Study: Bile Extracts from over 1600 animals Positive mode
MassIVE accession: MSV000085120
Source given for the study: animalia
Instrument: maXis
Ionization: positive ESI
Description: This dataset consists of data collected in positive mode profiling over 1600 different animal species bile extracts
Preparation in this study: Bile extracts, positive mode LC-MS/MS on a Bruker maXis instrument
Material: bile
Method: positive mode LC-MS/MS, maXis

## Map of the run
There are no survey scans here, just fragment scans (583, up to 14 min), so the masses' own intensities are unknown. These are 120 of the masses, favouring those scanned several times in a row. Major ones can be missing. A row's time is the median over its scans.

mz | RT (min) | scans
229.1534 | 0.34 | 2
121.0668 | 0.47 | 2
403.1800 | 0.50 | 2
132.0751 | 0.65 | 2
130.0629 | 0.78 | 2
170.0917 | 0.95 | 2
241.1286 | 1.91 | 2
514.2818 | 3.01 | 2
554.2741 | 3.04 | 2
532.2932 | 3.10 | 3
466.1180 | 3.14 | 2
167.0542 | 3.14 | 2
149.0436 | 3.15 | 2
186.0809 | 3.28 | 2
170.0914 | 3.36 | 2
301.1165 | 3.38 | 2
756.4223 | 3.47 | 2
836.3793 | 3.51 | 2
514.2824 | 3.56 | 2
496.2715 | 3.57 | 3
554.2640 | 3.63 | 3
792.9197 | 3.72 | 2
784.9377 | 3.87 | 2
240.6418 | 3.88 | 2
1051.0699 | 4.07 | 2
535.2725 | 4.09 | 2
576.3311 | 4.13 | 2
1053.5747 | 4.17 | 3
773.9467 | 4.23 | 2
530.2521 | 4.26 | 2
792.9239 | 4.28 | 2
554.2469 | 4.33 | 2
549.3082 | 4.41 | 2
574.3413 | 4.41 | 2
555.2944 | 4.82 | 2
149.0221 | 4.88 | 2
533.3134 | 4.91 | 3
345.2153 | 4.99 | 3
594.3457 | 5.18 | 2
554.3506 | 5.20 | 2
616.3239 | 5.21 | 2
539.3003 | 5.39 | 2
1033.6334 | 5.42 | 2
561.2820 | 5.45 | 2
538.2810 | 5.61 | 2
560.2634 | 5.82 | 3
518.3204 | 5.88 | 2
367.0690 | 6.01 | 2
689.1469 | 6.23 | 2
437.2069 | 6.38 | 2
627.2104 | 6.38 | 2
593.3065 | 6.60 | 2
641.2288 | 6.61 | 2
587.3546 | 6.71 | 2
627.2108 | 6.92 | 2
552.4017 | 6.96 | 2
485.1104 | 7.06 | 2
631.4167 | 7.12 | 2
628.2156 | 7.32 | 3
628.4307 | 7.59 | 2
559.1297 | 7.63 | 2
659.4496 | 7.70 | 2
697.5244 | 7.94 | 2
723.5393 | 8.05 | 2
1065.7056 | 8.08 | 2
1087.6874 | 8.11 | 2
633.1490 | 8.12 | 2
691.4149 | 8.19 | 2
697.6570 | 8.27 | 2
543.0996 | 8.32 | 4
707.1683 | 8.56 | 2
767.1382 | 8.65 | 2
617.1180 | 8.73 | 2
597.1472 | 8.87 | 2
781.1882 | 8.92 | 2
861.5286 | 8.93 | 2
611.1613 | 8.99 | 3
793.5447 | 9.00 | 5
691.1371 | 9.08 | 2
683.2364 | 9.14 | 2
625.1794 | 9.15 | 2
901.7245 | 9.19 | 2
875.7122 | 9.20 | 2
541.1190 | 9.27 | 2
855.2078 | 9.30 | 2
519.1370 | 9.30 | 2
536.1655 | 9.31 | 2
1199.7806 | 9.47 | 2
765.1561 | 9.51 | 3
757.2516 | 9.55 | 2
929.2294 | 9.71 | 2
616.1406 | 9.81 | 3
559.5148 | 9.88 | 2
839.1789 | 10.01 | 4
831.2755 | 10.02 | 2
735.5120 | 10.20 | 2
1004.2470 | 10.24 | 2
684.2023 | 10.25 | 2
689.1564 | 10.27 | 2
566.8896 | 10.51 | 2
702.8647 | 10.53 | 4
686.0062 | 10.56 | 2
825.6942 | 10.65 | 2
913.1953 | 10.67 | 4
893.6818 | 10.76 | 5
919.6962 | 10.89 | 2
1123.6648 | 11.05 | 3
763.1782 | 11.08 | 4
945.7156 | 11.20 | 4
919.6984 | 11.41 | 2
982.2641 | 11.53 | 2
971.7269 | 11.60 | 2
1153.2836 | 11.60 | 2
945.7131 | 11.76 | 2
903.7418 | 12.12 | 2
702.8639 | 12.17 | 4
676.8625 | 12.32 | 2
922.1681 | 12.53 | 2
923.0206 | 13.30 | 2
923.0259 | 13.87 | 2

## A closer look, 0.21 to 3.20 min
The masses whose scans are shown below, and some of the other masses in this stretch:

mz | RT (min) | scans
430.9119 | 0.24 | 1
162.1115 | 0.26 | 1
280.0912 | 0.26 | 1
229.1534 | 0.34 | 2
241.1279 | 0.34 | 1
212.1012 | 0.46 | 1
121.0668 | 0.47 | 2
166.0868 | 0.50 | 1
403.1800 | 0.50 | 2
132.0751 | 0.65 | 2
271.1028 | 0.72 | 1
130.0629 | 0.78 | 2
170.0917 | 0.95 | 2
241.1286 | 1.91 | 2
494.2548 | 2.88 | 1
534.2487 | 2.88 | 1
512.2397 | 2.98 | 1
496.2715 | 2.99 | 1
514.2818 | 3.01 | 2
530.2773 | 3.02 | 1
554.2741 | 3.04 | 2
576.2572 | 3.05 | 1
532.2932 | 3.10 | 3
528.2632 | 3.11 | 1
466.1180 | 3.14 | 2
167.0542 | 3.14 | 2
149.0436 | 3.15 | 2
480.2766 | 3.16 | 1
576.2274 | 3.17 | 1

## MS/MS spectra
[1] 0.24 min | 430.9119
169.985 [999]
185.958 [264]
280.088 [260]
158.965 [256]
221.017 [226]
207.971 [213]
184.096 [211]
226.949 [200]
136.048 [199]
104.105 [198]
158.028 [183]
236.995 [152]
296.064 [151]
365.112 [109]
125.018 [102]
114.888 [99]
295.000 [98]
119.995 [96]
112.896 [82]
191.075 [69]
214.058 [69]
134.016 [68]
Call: Reads as salt cluster ion. This scan alone may not settle the call.

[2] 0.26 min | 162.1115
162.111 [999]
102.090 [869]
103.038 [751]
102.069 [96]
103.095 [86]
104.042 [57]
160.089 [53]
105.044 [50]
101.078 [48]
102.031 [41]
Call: Ion formula C7H16NO3+; adduct and structure open.
Peak formulas, by exact mass: 102.090: C5H12NO+ loss of C2H4O2; 103.038: C4H7O3+ loss of C3H9N; 162.111: C7H16NO3+ (precursor)

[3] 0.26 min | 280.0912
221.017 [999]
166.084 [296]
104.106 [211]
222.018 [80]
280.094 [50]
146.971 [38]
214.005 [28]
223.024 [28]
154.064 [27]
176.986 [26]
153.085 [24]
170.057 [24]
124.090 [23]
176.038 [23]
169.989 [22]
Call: Likely Glycero-3-phosphocholine, C[N+](C)(C)CCOP(=O)([O-])OCC(O)CO (C8H20NO6P, [M+Na]+).
Candidates for C8H20NO6P [M+Na]+, with the chance of each: Glycero-3-phosphocholine, C[N+](C)(C)CCOP(=O)([O-])OCC(O)CO (84%); beta-glycerylphosphocholine, C[N+](C)(C)CCOP(=O)([O-])OC(CO)CO (7%); not listed (9%)
Peak formulas, by exact mass: 104.106: C5H14NO+ choline; 221.017: C5H11NaO6P+ loss of C3H9N

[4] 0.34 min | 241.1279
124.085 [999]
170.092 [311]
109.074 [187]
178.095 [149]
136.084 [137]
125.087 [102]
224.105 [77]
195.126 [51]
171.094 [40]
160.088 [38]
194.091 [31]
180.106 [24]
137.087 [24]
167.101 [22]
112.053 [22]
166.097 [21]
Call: C10H17N4O3+; most likely C10H16N4O3 as [M+H]+. No structure assigned.
Candidates for C10H16N4O3 [M+H]+, with the chance of each: Balenine, Cn1cnc(CC(NC(=O)CCN)C(=O)O)c1 (5%); Anserine, Cn1cncc1CC(NC(=O)CCN)C(=O)O (5%); 2-(3-aminopropanoylamino)-3-(4H-imidazol-4-yl)butanoic acid, CC(C1C=NC=N1)C(NC(=O)CCN)C(=O)O (5%); not listed (85%)
Peak formulas, by exact mass: 109.074: C6H9N2+; 124.085: C6H10N3+; 170.092: C7H12N3O2+ loss of C3H5NO

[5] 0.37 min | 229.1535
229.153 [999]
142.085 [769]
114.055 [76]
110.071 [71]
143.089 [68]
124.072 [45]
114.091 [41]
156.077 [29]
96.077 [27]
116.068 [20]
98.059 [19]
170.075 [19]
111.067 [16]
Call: [M]+ of C11H21N2O3; best candidate, uncertain: Tmap, CC(C(=O)N1CCCC1C(=O)[O-])[N+](C)(C)C.
Candidates, with the chance of each: Tmap, CC(C(=O)N1CCCC1C(=O)[O-])[N+](C)(C)C as [M]+ (68%); C[N+](C)(C)CCC(=O)N1CCCC1C(=O)O as [M]+ (in silico) (3%); not listed (29%)
Peak formulas, by exact mass: 114.055: C5H8NO2+; 114.091: C6H12NO+; 142.085: C7H12NO2+ loss of C4H9NO; 229.153: C11H21N2O3+ (precursor)

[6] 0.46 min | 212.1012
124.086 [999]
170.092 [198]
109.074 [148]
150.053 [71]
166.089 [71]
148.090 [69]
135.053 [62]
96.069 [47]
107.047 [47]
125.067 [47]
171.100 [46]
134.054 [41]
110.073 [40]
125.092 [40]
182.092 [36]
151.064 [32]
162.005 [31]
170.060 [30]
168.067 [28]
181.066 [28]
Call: C9H14N3O3+; most likely C9H13N3O3 as [M+H]+. No structure assigned. This scan alone may not settle the call.
Peak formulas, by exact mass: 124.086: C6H10N3+ loss of C3H4O3; 150.053: C8H8NO2+ loss of CH6N2O; 170.092: C7H12N3O2+ loss of C2H2O

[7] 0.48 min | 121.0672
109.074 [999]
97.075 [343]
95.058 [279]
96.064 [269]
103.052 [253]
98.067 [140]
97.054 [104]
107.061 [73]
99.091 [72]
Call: Best ion formula, uncertain: C5H13OS+. This scan alone may not settle the call. Much of the strong signal is not assigned to this ion.

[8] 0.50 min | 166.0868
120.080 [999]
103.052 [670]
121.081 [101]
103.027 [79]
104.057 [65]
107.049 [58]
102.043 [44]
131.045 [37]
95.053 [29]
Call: C9H12NO2+; most likely C9H11NO2 as [M+H]+. No structure assigned. This scan alone may not settle the call.
Peak formulas, by exact mass: 107.049: C7H7O+ loss of C2H5NO; 120.080: C8H10N+ loss of CH2O2

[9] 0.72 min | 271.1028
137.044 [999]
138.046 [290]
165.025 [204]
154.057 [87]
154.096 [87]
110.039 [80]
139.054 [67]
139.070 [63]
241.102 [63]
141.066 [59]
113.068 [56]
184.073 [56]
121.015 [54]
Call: Tentative formulas, best first: C10H15N4O5+, score 0.20.

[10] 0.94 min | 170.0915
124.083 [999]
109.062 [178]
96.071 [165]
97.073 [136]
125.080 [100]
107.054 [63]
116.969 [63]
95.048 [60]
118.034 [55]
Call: C7H12N3O2+; most likely C7H11N3O2 as [M+H]+. No structure assigned.

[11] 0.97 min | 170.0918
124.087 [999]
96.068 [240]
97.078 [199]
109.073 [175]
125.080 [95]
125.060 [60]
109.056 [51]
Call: C7H12N3O2+; most likely C7H11N3O2 as [M+H]+. No structure assigned.
Candidates for C7H11N3O2 [M+H]+, with the chance of each: 1-Methyl-L-histidine, Cn1cnc(CC(N)C(=O)O)c1 (22%); not listed (78%)
Peak formulas, by exact mass: 124.087: C6H10N3+ loss of CH2O2

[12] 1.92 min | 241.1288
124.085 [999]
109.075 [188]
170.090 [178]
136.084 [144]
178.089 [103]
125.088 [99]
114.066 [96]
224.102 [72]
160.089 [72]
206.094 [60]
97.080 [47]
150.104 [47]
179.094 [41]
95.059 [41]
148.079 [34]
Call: C10H17N4O3+; most likely C10H16N4O3 as [M+H]+. No structure assigned. Likely class: Peptidomimetics.
Candidates for C10H16N4O3 [M+H]+, with the chance of each: Balenine, Cn1cnc(CC(NC(=O)CCN)C(=O)O)c1 (6%); Anserine, Cn1cncc1CC(NC(=O)CCN)C(=O)O (6%); 2-(3-aminopropanoylamino)-3-(4H-imidazol-4-yl)butanoic acid, CC(C1C=NC=N1)C(NC(=O)CCN)C(=O)O (5%); not listed (83%)
Peak formulas, by exact mass: 109.075: C6H9N2+; 114.066: C4H8N3O+; 124.085: C6H10N3+; 224.102: C10H14N3O3+ loss of NH3

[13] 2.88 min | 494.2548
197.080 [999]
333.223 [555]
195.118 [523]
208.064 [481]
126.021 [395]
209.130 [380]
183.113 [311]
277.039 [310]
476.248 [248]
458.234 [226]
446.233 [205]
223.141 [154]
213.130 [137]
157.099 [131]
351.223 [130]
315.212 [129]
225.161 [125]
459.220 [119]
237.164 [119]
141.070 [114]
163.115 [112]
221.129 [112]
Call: Ion formula C26H40NO6S+; adduct and structure open.
Peak formulas, by exact mass: 126.021: C2H8NO3S+; 141.070: C11H9+; 163.115: C8H19OS+; 195.118: C12H19S+; 197.080: C10H13O4+; 208.064: C7H14NO4S+; 213.130: C12H21OS+; 225.161: C17H21+; 237.164: C18H21+; 446.233: C25H36NO4S+ loss of CH4O2; 458.234: C26H36NO4S+ loss of 2 H2O; 459.220: C26H35O5S+ loss of H2O + NH3; 476.248: C26H38NO5S+ loss of H2O

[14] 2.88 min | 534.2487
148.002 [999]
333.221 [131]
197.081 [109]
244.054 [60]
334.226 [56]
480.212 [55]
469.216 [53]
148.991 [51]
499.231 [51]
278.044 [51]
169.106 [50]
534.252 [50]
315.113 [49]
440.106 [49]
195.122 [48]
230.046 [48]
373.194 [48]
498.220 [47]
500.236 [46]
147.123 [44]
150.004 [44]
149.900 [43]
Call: Ion formula C26H41NNaO7S+; adduct and structure open. Another ion of the same compound would help confirm this.
Peak formulas, by exact mass: 148.991: C4H5O4S+; 195.122: C8H19O5+; 197.081: C10H13O4+; 534.252: C26H41NNaO7S+ (precursor)

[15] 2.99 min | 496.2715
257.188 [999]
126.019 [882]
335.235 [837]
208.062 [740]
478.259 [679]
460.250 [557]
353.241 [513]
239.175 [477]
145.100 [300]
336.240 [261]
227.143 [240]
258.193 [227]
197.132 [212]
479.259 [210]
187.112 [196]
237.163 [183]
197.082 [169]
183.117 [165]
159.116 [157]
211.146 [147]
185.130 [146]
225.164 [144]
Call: Ion formula C26H42NO6S+; adduct and structure open. Likely class: Steroids and steroid derivatives.
Peak formulas, by exact mass: 126.019: C5H4NO3+; 145.100: C11H13+; 159.116: C12H15+; 183.117: C14H15+; 187.112: C13H15O+; 197.082: C7H17O4S+; 197.132: C15H17+; 208.062: C7H14NO4S+; 211.146: C16H19+; 225.164: C17H21+; 227.143: C16H19O+; 237.163: C18H21+; 257.188: C18H25O+; 335.235: C24H31O+; 460.250: C26H38NO4S+ loss of 2 H2O; 478.259: C26H40NO5S+ loss of H2O

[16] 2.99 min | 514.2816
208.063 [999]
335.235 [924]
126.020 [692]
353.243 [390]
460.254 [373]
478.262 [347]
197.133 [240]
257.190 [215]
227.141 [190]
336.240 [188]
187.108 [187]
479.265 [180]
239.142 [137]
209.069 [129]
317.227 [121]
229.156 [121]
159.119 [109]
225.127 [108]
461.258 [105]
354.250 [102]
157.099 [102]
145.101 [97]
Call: C26H44NO7S+; most likely C26H43NO7S as [M+H]+. No structure assigned.
Candidates for C26H43NO7S [M+H]+, with the chance of each: 7-oxo-taurodeoxycholate, CC(CCC(=O)NCCS(=O)(=O)O)C1CCC2C3C(=O)CC4CC(O)CCC4(C)C3CC(O)C12C (49%); CC(CCC(=O)NCCS(=O)(=O)O)C1CCC23C4C(CC(O)C12C)C1(C)CCC(O)CC1CC43O (3%); not listed (48%)
Peak formulas, by exact mass: 126.020: C2H8NO3S+; 145.101: C11H13+; 159.119: C9H19S+; 197.133: C15H17+; 208.063: C7H14NO4S+; 225.127: C16H17O+; 227.141: C16H19O+; 239.142: C17H19O+; 335.235: C24H31O+; 353.243: C24H33O2+; 460.254: C26H38NO4S+ loss of 3 H2O; 478.262: C26H40NO5S+ loss of 2 H2O

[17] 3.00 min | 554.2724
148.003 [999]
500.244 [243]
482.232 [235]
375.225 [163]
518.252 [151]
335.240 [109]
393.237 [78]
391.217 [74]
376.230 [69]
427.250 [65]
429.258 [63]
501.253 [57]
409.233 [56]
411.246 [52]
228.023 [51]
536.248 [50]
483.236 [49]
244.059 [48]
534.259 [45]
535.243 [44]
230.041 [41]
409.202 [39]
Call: C26H45NNaO8S+; most likely C26H45NO8S as [M+Na]+. No structure assigned.
Peak formulas, by exact mass: 429.258: C24H38NaO5+; 501.253: C25H41O8S+ loss of CH4NNa

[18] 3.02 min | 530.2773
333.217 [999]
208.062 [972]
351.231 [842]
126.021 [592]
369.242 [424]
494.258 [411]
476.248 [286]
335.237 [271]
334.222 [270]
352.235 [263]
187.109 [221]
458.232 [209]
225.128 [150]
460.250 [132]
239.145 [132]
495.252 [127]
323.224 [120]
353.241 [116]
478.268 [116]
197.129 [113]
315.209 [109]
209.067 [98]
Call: C26H44NO8S+; most likely C26H43NO8S as [M+H]+. No structure assigned.
Candidates for C26H43NO8S [M+H]+, with the chance of each: CC(C=CC(=O)NCCS(=O)(=O)O)C1CCC2C3C(O)C(O)C4CC(O)CCC4(C)C3CC(O)C12C (10%); not listed (90%)
Peak formulas, by exact mass: 126.021: C2H8NO3S+; 208.062: C7H14NO4S+; 239.145: C14H23OS+; 315.209: C24H27+; 323.224: C16H35O4S+; 333.217: C24H29O+; 351.231: C24H31O2+; 458.232: C26H36NO4S+; 476.248: C26H38NO5S+ loss of 3 H2O; 494.258: C26H40NO6S+ loss of 2 H2O

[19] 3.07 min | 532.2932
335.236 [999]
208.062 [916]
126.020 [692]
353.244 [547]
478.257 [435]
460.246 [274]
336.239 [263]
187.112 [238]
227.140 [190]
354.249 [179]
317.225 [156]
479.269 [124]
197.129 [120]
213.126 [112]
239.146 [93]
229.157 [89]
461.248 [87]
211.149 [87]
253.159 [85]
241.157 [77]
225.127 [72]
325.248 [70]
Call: Elutes with scan 17, and together they fit one molecule, C26H45NO8S, as [M+Na]+ there and [M+H]+ here. That would make the ion C26H46NO8S+.
Peak formulas, by exact mass: 126.020: C2H8NO3S+; 187.112: C13H15O+; 208.062: C7H14NO4S+; 211.149: C13H23S+; 225.127: C16H17O+; 227.140: C16H19O+; 229.157: C16H21O+; 241.157: C17H21O+; 335.236: C24H31O+; 353.244: C24H33O2+

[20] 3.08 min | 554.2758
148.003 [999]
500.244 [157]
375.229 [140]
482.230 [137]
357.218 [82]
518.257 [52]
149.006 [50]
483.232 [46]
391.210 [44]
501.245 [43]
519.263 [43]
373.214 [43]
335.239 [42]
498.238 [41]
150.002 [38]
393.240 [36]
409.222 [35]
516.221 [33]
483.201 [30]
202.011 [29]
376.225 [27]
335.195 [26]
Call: C26H45NNaO8S+; most likely C26H45NO8S as [M+Na]+. No structure assigned.

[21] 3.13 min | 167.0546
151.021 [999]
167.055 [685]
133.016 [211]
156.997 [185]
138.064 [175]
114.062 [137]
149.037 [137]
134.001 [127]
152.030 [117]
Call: Best ion formula, uncertain: C5H11O6+. This scan alone may not settle the call. Much of the strong signal is not assigned to this ion.

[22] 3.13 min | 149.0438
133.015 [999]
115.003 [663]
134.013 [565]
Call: Best ion formula, uncertain: C5H9O5+. Another ion of the same compound would help confirm this.

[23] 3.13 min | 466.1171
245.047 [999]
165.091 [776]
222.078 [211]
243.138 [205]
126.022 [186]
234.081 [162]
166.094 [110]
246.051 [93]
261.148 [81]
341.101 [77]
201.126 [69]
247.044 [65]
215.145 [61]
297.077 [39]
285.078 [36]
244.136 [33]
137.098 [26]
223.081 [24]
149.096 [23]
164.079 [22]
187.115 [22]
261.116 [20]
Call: C18H28NO9S2+; most likely C18H27NO9S2 as [M+H]+. No structure assigned.
Candidates for C18H27NO9S2 [M+H]+, with the chance of each: Cc1c(C)c2c(c(C)c1OS(=O)(=O)O)CCC(C)(CCC(=O)NCCS(=O)(=O)O)O2 (in silico) (22%); not listed (78%)
Peak formulas, by exact mass: 126.022: C2H8NO3S+; 165.091: C10H13O2+; 201.126: C14H17O+; 215.145: C12H23OS+; 222.078: C8H16NO4S+; 243.138: C16H19O2+; 245.047: C10H13O5S+; 261.148: C16H21O3+

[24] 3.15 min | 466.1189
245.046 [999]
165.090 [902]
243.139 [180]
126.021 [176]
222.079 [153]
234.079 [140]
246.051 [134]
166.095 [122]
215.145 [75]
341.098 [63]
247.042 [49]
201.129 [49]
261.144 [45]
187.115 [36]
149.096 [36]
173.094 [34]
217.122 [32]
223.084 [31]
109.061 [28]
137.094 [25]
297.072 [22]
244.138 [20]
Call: C18H28NO9S2+; most likely C18H27NO9S2 as [M+H]+. No structure assigned.
Candidates for C18H27NO9S2 [M+H]+, with the chance of each: Cc1c(C)c2c(c(C)c1OS(=O)(=O)O)CCC(C)(CCC(=O)NCCS(=O)(=O)O)O2 (in silico) (22%); not listed (78%)
Peak formulas, by exact mass: 126.021: C2H8NO3S+; 165.090: C10H13O2+; 201.129: C11H21OS+; 215.145: C12H23OS+; 222.079: C8H16NO4S+; 234.079: C9H16NO4S+

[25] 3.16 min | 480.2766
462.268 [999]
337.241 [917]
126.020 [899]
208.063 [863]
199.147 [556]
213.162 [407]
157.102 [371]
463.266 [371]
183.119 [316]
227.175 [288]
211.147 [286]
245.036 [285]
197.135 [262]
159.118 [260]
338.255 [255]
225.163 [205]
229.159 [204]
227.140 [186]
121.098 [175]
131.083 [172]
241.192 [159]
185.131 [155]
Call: Ion formula C26H42NO5S+; adduct and structure open. Likely class: Steroids and steroid derivatives.
Peak formulas, by exact mass: 126.020: C2H8NO3S+; 157.102: C12H13+; 183.119: C11H19S+; 185.131: C14H17+; 197.135: C12H21S+; 199.147: C15H19+; 208.063: C7H14NO4S+; 211.147: C16H19+; 213.162: C16H21+; 225.163: C17H21+; 229.159: C16H21O+; 337.241: C17H37O4S+; 462.268: C26H40NO4S+ loss of H2O

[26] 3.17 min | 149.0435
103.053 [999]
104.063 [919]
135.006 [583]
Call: Best ion formula, uncertain: C5H9O5+. This scan alone may not settle the call. Much of the strong signal is not assigned to this ion.

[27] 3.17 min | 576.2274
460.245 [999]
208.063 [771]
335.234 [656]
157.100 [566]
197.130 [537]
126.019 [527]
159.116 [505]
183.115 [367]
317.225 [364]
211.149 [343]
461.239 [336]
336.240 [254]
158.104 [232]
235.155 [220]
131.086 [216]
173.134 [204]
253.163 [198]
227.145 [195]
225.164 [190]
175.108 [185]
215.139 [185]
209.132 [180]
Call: Best ion formula, uncertain: C26H42NO9S2+.
Candidates for C26H43NO10S2 [M+H-H2O]+, with the chance of each: CC(CCC(=O)NCCS(=O)(=O)O)C1C=CC2C3C(O)CC4CC(OS(=O)(=O)O)CCC4(C)C3CC(O)C12C (in silico) (17%); not listed (83%)
Peak formulas, by exact mass: 126.019: C5H4NO3+; 131.086: C10H11+; 157.100: C12H13+; 159.116: C12H15+; 173.134: C10H21S+; 183.115: C14H15+; 197.130: C15H17+; 208.063: C7H14NO4S+; 209.132: C16H17+; 211.149: C16H19+; 225.164: C17H21+; 227.145: C13H23OS+; 317.225: C24H29+; 335.234: C24H31O+; 461.239: C23H41O5S2+

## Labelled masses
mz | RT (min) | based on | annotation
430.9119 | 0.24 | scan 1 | probably a salt cluster ion
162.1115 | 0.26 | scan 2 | C7H16NO3+
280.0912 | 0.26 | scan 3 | likely Glycero-3-phosphocholine, C8H20NO6P [M+Na]+
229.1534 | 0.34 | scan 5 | tentatively Tmap, C11H21N2O3 [M]+
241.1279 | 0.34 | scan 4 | probably C10H16N4O3 [M+H]+
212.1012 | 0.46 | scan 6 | probably C9H13N3O3 [M+H]+
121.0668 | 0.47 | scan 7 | tentatively C5H13OS+ (the spectrum may be mixed)
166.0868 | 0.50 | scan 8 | probably C9H11NO2 [M+H]+
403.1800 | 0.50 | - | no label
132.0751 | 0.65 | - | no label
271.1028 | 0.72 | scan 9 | no label
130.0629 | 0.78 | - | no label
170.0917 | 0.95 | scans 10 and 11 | probably C7H11N3O2 [M+H]+
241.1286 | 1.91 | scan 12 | probably C10H16N4O3 [M+H]+
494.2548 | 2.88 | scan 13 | C26H40NO6S+
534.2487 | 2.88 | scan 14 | probably C26H41NNaO7S+
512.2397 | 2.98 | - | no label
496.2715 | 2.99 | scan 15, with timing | probably [M+H-H2O]+ of the molecule that gives 514.2818 (C26H43NO7S)
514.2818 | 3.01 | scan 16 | probably C26H43NO7S [M+H]+
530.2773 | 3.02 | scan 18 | probably C26H43NO8S [M+H]+
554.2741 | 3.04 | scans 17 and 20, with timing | probably [M+Na]+ of the molecule that gives 532.2932 (C26H45NO8S)
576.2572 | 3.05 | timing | probably [M+2Na-H]+ of the molecule that gives 532.2932 (C26H45NO8S)
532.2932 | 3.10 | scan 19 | probably C26H45NO8S [M+H]+
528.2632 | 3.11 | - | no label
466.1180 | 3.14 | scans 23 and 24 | probably C18H27NO9S2 [M+H]+
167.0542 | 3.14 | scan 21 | tentatively C5H11O6+ (the spectrum may be mixed)
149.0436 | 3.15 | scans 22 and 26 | tentatively C5H9O5+
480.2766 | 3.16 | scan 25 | C26H42NO5S+
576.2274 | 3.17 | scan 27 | tentatively C26H42NO9S2+

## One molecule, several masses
- At 3.01 min, 2 masses probably come from one molecule, C26H43NO7S: 514.2818 [M+H]+ and 496.2715 [M+H-H2O]+.
- At 3.10 min, 3 masses probably come from one molecule, C26H45NO8S: 532.2932 [M+H]+, 554.2741 [M+Na]+ and 576.2572 [M+2Na-H]+.